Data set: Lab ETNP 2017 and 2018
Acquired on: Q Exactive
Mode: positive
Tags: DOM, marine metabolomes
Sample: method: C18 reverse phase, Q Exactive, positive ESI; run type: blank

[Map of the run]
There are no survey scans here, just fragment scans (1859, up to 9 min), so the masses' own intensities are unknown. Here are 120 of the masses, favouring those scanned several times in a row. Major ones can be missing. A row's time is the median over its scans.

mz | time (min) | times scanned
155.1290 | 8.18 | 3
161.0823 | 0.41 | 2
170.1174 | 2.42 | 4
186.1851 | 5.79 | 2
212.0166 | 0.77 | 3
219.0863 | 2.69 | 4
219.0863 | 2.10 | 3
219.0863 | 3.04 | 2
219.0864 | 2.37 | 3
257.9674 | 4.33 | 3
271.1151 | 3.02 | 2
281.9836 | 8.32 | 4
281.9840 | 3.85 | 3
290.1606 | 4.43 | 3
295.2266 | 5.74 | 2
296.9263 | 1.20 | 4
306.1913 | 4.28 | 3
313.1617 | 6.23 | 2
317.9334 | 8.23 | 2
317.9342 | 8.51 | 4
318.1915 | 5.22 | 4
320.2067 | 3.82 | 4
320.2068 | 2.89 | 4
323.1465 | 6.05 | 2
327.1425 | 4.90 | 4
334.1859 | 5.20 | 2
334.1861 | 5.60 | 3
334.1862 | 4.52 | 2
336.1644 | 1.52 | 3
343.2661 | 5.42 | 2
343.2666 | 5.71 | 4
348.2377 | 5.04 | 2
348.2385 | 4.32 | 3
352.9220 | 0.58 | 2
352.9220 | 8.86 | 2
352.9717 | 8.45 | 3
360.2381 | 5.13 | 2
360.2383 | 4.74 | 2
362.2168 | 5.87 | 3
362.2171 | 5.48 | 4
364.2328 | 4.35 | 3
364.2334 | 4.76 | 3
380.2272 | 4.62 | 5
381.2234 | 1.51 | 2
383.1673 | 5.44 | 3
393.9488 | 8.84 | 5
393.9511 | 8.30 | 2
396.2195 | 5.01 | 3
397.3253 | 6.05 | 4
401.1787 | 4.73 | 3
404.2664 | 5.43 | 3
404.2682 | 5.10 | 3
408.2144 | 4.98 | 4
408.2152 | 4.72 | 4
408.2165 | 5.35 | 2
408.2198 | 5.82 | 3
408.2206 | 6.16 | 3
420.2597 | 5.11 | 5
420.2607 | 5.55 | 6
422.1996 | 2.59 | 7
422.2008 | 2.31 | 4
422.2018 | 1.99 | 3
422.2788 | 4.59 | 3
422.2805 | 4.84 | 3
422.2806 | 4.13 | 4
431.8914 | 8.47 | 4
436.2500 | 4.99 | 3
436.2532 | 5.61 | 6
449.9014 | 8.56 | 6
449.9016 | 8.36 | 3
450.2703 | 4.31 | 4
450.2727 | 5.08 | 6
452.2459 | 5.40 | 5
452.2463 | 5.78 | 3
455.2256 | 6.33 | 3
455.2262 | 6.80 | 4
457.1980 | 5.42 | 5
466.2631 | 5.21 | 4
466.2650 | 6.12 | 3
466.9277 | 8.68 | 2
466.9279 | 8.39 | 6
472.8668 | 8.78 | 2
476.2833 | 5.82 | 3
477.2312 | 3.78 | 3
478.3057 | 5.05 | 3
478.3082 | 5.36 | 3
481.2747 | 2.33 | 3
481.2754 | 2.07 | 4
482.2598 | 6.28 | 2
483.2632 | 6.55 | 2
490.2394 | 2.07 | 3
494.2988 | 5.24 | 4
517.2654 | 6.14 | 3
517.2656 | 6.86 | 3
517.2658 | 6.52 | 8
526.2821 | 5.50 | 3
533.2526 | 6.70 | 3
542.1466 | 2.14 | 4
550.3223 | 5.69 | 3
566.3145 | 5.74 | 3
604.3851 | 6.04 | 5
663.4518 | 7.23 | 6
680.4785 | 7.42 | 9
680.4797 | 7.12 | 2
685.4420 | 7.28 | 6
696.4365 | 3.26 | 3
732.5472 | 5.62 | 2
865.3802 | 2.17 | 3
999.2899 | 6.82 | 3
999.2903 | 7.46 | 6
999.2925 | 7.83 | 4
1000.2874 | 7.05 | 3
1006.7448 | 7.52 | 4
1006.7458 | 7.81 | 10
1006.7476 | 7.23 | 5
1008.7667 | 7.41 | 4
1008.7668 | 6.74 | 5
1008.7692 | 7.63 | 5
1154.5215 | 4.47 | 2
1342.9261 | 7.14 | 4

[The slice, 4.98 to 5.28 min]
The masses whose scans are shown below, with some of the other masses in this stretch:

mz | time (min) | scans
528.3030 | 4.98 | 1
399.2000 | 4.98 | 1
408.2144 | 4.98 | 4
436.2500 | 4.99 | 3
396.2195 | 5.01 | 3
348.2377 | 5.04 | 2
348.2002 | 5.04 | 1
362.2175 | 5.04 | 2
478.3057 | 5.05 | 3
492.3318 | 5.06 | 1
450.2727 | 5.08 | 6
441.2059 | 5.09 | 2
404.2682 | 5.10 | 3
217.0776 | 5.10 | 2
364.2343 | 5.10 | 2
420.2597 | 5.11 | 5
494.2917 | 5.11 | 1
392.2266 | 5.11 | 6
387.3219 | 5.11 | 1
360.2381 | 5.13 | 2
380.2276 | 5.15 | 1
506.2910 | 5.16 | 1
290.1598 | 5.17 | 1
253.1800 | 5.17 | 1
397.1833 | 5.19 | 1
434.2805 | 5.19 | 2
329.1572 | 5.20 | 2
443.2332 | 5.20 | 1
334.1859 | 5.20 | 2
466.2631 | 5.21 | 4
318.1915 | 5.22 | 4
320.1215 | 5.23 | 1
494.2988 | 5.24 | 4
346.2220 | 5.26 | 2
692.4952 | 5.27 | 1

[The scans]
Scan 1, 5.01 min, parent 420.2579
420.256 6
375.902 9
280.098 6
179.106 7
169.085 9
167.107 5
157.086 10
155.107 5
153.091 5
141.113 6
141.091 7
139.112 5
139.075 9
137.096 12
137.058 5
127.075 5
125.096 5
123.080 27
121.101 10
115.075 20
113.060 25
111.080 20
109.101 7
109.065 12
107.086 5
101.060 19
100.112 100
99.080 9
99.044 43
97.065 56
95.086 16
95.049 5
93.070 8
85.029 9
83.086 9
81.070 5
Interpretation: Best ion formula, uncertain: C20H38NO8+.
Peak formulas, by exact mass: 81.070 = C6H9+; 83.086 = C6H11+; 85.029 = C4H5O2+; 93.070 = C7H9+; 95.049 = C6H7O+; 95.086 = C7H11+; 97.065 = C6H9O+; 99.044 = C5H7O2+; 99.080 = C6H11O+; 101.060 = C5H9O2+; 107.086 = C8H11+; 109.065 = C7H9O+; 109.101 = C8H13+; 111.080 = C7H11O+; 113.060 = C6H9O2+; 115.075 = C6H11O2+; 121.101 = C9H13+; 125.096 = C8H13O+; 127.075 = C7H11O2+; 137.096 = C9H13O+; 139.075 = C8H11O2+; 139.112 = C9H15O+; 141.091 = C8H13O2+; 153.091 = C9H13O2+; 155.107 = C9H15O2+; 157.086 = C8H13O3+; 167.107 = C10H15O2+; 169.085 = C9H13O3+; 179.106 = C11H15O2+; 420.256 = C20H38NO8+ (precursor)

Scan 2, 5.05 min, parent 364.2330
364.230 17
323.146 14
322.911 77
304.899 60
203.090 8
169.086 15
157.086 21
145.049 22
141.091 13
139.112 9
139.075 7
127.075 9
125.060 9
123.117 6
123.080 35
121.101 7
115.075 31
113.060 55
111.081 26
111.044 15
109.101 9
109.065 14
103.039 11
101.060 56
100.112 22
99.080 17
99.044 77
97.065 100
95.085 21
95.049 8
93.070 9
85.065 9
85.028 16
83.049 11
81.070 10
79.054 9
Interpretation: Ion formula C17H34NO7+; adduct and structure open.
Peak formulas, by exact mass: 79.054 = C6H7+; 81.070 = C6H9+; 83.049 = C5H7O+; 85.028 = C4H5O2+; 85.065 = C5H9O+; 93.070 = C7H9+; 95.049 = C6H7O+; 95.085 = C7H11+; 97.065 = C6H9O+; 99.044 = C5H7O2+; 99.080 = C6H11O+; 101.060 = C5H9O2+; 103.039 = C4H7O3+; 109.065 = C7H9O+; 109.101 = C8H13+; 111.044 = C6H7O2+; 111.081 = C7H11O+; 113.060 = C6H9O2+; 115.075 = C6H11O2+; 121.101 = C9H13+; 123.117 = C9H15+; 125.060 = C7H9O2+; 127.075 = C7H11O2+; 139.075 = C8H11O2+; 139.112 = C9H15O+; 141.091 = C8H13O2+; 145.049 = C6H9O4+; 157.086 = C8H13O3+; 169.086 = C9H13O3+; 364.230 = C17H34NO7+ (precursor)

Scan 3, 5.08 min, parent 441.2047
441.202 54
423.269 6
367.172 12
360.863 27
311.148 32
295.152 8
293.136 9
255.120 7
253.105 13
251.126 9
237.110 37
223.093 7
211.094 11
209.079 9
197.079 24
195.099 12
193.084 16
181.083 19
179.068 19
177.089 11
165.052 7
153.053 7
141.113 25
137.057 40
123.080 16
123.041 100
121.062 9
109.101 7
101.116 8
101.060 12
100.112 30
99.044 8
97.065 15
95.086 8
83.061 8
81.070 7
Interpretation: Probably not a sample metabolite as such: magnesium adduct ion, MgC17H34N2O8Na+.

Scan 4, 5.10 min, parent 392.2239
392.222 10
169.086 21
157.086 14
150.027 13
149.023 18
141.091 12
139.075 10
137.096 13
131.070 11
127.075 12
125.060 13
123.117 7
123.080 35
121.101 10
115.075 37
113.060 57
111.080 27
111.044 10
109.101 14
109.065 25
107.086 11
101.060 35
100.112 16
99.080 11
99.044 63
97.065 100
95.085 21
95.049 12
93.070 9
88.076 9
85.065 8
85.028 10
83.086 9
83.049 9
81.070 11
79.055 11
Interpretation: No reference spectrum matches. Tentative formulas, best first: C22H34NO3S+ 0.20. Small ions: 157.086 C8H13O3+, 137.096 C9H13O+, 131.070 C6H11O3+, 127.075 C7H11O2+, 125.060 C7H9O2+, 123.117 C9H15+, 121.101 C9H13+, 115.075 C6H11O2+, 113.060 C6H9O2+, 111.080 C7H11O+, 111.044 C6H7O2+, 109.101 C8H13+, 109.065 C7H9O+, 107.086 C8H11+, 101.060 C5H9O2+, 100.112 C6H14N+, 99.080 C6H11O+, 99.044 C5H7O2+, 97.065 C6H9O+, 95.085 C7H11+, 95.049 C6H7O+, 93.070 C7H9+, 88.076 C4H10NO+, 85.065 C5H9O+, 85.028 C4H5O2+, 83.086 C6H11+, 83.049 C5H7O+, 81.070 C6H9+, 79.055 C6H7+.

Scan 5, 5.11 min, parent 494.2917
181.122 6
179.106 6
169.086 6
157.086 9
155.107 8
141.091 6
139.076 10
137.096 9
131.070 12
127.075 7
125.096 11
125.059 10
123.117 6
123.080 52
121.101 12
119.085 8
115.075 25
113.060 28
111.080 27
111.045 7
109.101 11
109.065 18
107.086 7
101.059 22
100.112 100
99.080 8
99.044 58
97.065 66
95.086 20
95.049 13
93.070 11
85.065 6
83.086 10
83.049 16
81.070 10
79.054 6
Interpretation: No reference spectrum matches. Tentative formulas, best first: C30H40NO5+ 0.26. Small ions: 157.086 C8H13O3+, 155.107 C9H15O2+, 141.091 C8H13O2+, 139.076 C8H11O2+, 137.096 C9H13O+, 131.070 C6H11O3+, 123.117 C9H15+, 121.101 C9H13+, 115.075 C6H11O2+, 113.060 C6H9O2+, 111.080 C7H11O+, 111.045 C6H7O2+, 109.101 C8H13+, 109.065 C7H9O+, 107.086 C8H11+, 100.112 C6H14N+, 99.080 C6H11O+, 99.044 C5H7O2+, 97.065 C6H9O+, 95.086 C7H11+, 95.049 C6H7O+, 93.070 C7H9+, 85.065 C5H9O+, 83.086 C6H11+, 83.049 C5H7O+, 81.070 C6H9+, 79.054 C6H7+.

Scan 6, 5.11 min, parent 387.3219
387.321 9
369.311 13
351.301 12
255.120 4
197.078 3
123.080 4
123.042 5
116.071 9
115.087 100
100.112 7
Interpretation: Tentatively 3-hydroxyhexadecanoyl ornithine, CCCCCCCCCCCCCC(O)CC(=O)NC(CCCN)C(=O)O or a related isomer (C21H42N2O4, [M+H]+). Likely class: Carboxylic acids and derivatives.
Peak formulas, by exact mass: 100.112 = C6H14N+; 115.087 = C5H11N2O+; 116.071 = C5H10NO2+; 351.301 = C21H39N2O2+; 369.311 = C21H41N2O3+; 387.321 = C21H43N2O4+ (precursor)

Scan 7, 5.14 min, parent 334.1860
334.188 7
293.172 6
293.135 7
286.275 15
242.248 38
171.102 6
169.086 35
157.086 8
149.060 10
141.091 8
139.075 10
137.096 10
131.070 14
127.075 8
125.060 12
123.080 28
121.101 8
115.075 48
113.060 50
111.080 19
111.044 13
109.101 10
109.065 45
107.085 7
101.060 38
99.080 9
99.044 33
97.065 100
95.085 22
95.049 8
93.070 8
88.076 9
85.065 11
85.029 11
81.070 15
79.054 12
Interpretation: Ion C15H28NO7+, likely [M+NH4]+ of C15H24O7; structure open.
Peak formulas, by exact mass: 79.054 = C6H7+; 81.070 = C6H9+; 85.029 = C4H5O2+; 85.065 = C5H9O+; 93.070 = C7H9+; 95.049 = C6H7O+; 95.085 = C7H11+; 97.065 = C6H9O+; 99.044 = C5H7O2+; 99.080 = C6H11O+; 101.060 = C5H9O2+; 107.085 = C8H11+; 109.065 = C7H9O+; 109.101 = C8H13+; 111.044 = C6H7O2+; 111.080 = C7H11O+; 113.060 = C6H9O2+; 115.075 = C6H11O2+; 121.101 = C9H13+; 125.060 = C7H9O2+; 127.075 = C7H11O2+; 131.070 = C6H11O3+; 137.096 = C9H13O+; 139.075 = C8H11O2+; 141.091 = C8H13O2+; 149.060 = C9H9O2+; 157.086 = C8H13O3+; 169.086 = C9H13O3+; 171.102 = C9H15O3+; 334.188 = C15H28NO7+ (precursor)

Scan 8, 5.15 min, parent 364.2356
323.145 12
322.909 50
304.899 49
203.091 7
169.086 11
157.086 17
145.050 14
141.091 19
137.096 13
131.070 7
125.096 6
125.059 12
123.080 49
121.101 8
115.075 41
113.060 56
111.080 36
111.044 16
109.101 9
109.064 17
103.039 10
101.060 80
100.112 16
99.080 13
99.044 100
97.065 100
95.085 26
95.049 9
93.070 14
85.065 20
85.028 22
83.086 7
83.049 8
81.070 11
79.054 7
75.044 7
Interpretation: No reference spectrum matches. No formula scored well. Small ions: 157.086 C8H13O3+, 145.050 C6H9O4+, 141.091 C8H13O2+, 137.096 C9H13O+, 131.070 C6H11O3+, 125.096 C8H13O+, 121.101 C9H13+, 115.075 C6H11O2+, 113.060 C6H9O2+, 111.080 C7H11O+, 111.044 C6H7O2+, 109.101 C8H13+, 103.039 C4H7O3+, 101.060 C5H9O2+, 100.112 C6H14N+, 99.080 C6H11O+, 99.044 C5H7O2+, 97.065 C6H9O+, 95.085 C7H11+, 95.049 C6H7O+, 93.070 C7H9+, 85.065 C5H9O+, 85.028 C4H5O2+, 83.086 C6H11+, 83.049 C5H7O+, 81.070 C6H9+, 79.054 C6H7+, 75.044 C3H7O2+.

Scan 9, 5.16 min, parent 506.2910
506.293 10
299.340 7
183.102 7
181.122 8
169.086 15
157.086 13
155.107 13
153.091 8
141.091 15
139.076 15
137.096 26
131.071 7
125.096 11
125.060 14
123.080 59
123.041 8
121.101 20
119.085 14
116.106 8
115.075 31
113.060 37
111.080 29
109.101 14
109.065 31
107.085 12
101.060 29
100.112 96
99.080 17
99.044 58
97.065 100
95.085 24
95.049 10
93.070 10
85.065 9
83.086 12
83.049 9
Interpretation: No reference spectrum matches. Tentative formulas, best first: C31H40NO5+ 0.65. Under C31H40NO5+: peaks explained: 183.102 C10H15O3+, 181.122 C11H17O2+, 169.086 C9H13O3+, 157.086 C8H13O3+, 155.107 C9H15O2+, 153.091 C9H13O2+, 141.091 C8H13O2+, 139.076 C8H11O2+, 137.096 C9H13O+, 131.071 C6H11O3+, 125.096 C8H13O+, 125.060 C7H9O2+, 121.101 C9H13+, 119.085 C9H11+, 116.106 C6H14NO+, 115.075 C6H11O2+, 113.060 C6H9O2+, 111.080 C7H11O+, 109.101 C8H13+, 109.065 C7H9O+, 107.085 C8H11+, 101.060 C5H9O2+, 100.112 C6H14N+, 99.080 C6H11O+, 99.044 C5H7O2+, 97.065 C6H9O+, 95.085 C7H11+, 95.049 C6H7O+, 93.070 C7H9+, 85.065 C5H9O+, 83.086 C6H11+, 83.049 C5H7O+.

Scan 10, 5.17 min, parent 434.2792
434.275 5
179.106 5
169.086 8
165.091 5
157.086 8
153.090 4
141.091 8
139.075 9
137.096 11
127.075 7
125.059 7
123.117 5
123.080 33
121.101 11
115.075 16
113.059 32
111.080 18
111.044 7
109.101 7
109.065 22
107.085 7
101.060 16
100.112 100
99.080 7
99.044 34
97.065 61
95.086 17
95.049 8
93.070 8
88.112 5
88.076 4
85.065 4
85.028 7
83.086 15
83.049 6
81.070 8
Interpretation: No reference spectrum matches. No formula scored well. Small ions: 157.086 C8H13O3+, 141.091 C8H13O2+, 137.096 C9H13O+, 127.075 C7H11O2+, 125.059 C7H9O2+, 121.101 C9H13+, 115.075 C6H11O2+, 113.059 C6H9O2+, 111.080 C7H11O+, 111.044 C6H7O2+, 109.101 C8H13+, 109.065 C7H9O+, 107.085 C8H11+, 101.060 C5H9O2+, 100.112 C6H14N+, 99.080 C6H11O+, 99.044 C5H7O2+, 97.065 C6H9O+, 95.086 C7H11+, 95.049 C6H7O+, 93.070 C7H9+, 88.112 C5H14N+, 85.028 C4H5O2+, 83.086 C6H11+, 83.049 C5H7O+, 81.070 C6H9+.

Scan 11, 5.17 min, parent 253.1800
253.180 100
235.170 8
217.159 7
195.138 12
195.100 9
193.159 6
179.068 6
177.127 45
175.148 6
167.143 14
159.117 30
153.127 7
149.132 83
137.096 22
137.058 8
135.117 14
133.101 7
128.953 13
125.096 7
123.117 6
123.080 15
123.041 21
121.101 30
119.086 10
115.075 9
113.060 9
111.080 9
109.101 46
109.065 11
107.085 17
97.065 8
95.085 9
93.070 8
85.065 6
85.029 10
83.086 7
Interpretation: Ion C15H25O3+, likely [M+H]+ of C15H24O3; structure open.
Peak formulas, by exact mass: 83.086 = C6H11+; 85.029 = C4H5O2+; 85.065 = C5H9O+; 93.070 = C7H9+; 95.085 = C7H11+; 97.065 = C6H9O+; 107.085 = C8H11+; 109.065 = C7H9O+; 109.101 = C8H13+; 111.080 = C7H11O+; 113.060 = C6H9O2+; 115.075 = C6H11O2+; 119.086 = C9H11+; 121.101 = C9H13+; 123.117 = C9H15+; 125.096 = C8H13O+; 133.101 = C10H13+; 135.117 = C10H15+; 137.096 = C9H13O+; 149.132 = C11H17+; 153.127 = C10H17O+; 159.117 = C12H15+; 167.143 = C11H19O+; 175.148 = C13H19+; 177.127 = C12H17O+; 193.159 = C13H21O+; 195.138 = C12H19O2+; 217.159 = C15H21O+; 235.170 = C15H23O2+; 253.180 = C15H25O3+ (precursor)

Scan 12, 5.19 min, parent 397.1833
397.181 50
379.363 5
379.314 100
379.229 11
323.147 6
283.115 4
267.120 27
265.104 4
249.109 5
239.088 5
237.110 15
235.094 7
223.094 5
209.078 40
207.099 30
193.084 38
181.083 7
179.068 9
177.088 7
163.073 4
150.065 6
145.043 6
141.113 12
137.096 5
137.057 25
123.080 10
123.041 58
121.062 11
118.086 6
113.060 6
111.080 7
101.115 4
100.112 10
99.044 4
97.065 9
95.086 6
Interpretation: Ion C18H30NaO8+, likely [M+Na]+ of C18H30O8; structure open.
Peak formulas, by exact mass: 95.086 = C7H11+; 97.065 = C6H9O+; 99.044 = C5H7O2+; 111.080 = C7H11O+; 113.060 = C6H9O2+; 121.062 = C6H10NaO+; 123.041 = C5H8NaO2+; 137.057 = C6H10NaO2+; 137.096 = C9H13O+; 163.073 = C8H12NaO2+; 177.088 = C9H14NaO2+; 179.068 = C8H12NaO3+; 181.083 = C8H14NaO3+; 193.084 = C9H14NaO3+; 207.099 = C10H16NaO3+; 209.078 = C9H14NaO4+; 223.094 = C10H16NaO4+; 235.094 = C11H16NaO4+; 237.110 = C11H18NaO4+; 239.088 = C10H16NaO5+; 267.120 = C12H20NaO5+; 283.115 = C12H20NaO6+; 323.147 = C15H24NaO6+; 397.181 = C18H30NaO8+ (precursor)

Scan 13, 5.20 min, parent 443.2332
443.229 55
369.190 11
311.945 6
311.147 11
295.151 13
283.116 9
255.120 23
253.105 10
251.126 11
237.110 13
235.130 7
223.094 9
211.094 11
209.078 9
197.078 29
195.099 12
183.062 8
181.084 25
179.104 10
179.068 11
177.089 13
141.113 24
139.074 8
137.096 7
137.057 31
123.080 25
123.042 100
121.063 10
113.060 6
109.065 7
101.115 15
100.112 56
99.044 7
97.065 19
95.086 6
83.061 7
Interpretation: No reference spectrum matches. No formula scored well. Small ions: 141.113 C6H13N4+, 137.096 C9H13O+, 113.060 C6H9O2+, 109.065 C7H9O+, 100.112 C6H14N+, 99.044 C5H7O2+, 97.065 C6H9O+, 95.086 C7H11+, 83.061 C4H7N2+.

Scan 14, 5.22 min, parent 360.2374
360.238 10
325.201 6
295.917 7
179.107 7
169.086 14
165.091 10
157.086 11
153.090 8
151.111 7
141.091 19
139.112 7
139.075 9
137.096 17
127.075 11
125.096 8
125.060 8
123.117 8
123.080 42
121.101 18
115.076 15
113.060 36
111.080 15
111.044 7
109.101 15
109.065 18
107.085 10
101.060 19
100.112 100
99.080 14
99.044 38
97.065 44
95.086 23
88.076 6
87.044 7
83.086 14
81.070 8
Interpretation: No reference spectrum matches. Tentative formulas, best first: C18H34NO6+ 0.71. Under C18H34NO6+: assigned ions: 325.201 C18H29O5+, 179.107 C11H15O2+, 169.086 C9H13O3+, 165.091 C10H13O2+, 157.086 C8H13O3+, 153.090 C9H13O2+, 151.111 C10H15O+, 141.091 C8H13O2+, 139.112 C9H15O+, 139.075 C8H11O2+, 137.096 C9H13O+, 127.075 C7H11O2+, 125.096 C8H13O+, 125.060 C7H9O2+, 123.117 C9H15+, 121.101 C9H13+, 115.076 C6H11O2+, 113.060 C6H9O2+, 111.080 C7H11O+, 111.044 C6H7O2+, 109.101 C8H13+, 109.065 C7H9O+, 107.085 C8H11+, 101.060 C5H9O2+, 99.080 C6H11O+, 99.044 C5H7O2+, 97.065 C6H9O+, 95.086 C7H11+, 87.044 C4H7O2+, 83.086 C6H11+, 81.070 C6H9+.

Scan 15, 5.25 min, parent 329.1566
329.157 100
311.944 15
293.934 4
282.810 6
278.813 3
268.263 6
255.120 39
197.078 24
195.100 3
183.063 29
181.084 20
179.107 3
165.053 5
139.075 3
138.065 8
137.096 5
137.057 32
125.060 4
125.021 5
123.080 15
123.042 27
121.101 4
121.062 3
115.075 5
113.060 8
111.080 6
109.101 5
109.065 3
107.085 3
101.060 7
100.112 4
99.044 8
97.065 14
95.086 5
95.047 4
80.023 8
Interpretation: Ion C14H26NaO7+, likely [M+Na]+ of C14H26O7; structure open.
Peak formulas, by exact mass: 95.047 = C4H8NaO+; 95.086 = C7H11+; 97.065 = C6H9O+; 99.044 = C5H7O2+; 101.060 = C5H9O2+; 107.085 = C8H11+; 109.065 = C7H9O+; 109.101 = C8H13+; 111.080 = C7H11O+; 113.060 = C6H9O2+; 115.075 = C6H11O2+; 121.062 = C6H10NaO+; 121.101 = C9H13+; 123.042 = C5H8NaO2+; 125.021 = C4H6NaO3+; 125.060 = C7H9O2+; 137.057 = C6H10NaO2+; 137.096 = C9H13O+; 139.075 = C8H11O2+; 165.053 = C7H10NaO3+; 179.107 = C11H15O2+; 181.084 = C8H14NaO3+; 183.063 = C7H12NaO4+; 197.078 = C8H14NaO4+; 255.120 = C11H20NaO5+; 329.157 = C14H26NaO7+ (precursor)

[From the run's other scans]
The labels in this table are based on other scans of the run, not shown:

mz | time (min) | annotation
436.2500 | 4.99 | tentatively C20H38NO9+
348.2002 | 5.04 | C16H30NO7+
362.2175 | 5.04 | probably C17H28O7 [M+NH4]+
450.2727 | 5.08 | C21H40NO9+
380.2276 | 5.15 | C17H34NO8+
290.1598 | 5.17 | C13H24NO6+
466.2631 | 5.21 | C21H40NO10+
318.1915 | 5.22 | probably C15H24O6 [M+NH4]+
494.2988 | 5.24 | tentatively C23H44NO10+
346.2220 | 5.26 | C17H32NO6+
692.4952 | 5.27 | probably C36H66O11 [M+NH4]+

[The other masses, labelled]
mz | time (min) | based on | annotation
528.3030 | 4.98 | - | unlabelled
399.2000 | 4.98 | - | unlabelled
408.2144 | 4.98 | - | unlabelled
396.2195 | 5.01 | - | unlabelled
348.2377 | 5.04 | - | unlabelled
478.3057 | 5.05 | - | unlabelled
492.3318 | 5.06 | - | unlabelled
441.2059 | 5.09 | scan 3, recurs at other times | probably a magnesium adduct ion (perhaps background, or a peak's tail)
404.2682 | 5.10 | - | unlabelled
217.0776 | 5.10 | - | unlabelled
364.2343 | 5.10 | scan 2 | C17H34NO7+
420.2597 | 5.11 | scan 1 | tentatively C20H38NO8+
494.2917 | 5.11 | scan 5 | unlabelled
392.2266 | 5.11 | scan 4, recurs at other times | unlabelled (perhaps background, or a peak's tail)
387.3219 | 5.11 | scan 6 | tentatively 3-hydroxyhexadecanoyl ornithine or an isomer, C21H42N2O4 [M+H]+
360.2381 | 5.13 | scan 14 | unlabelled
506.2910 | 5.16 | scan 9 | unlabelled
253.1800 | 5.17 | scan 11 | probably C15H24O3 [M+H]+
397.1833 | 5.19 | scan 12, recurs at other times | probably C18H30O8 [M+Na]+ (perhaps background, or a peak's tail)
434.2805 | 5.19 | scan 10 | unlabelled
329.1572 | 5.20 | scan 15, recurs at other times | probably C14H26O7 [M+Na]+ (perhaps background, or a peak's tail)
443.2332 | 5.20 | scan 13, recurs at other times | unlabelled (perhaps background, or a peak's tail)
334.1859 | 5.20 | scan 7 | probably C15H24O7 [M+NH4]+
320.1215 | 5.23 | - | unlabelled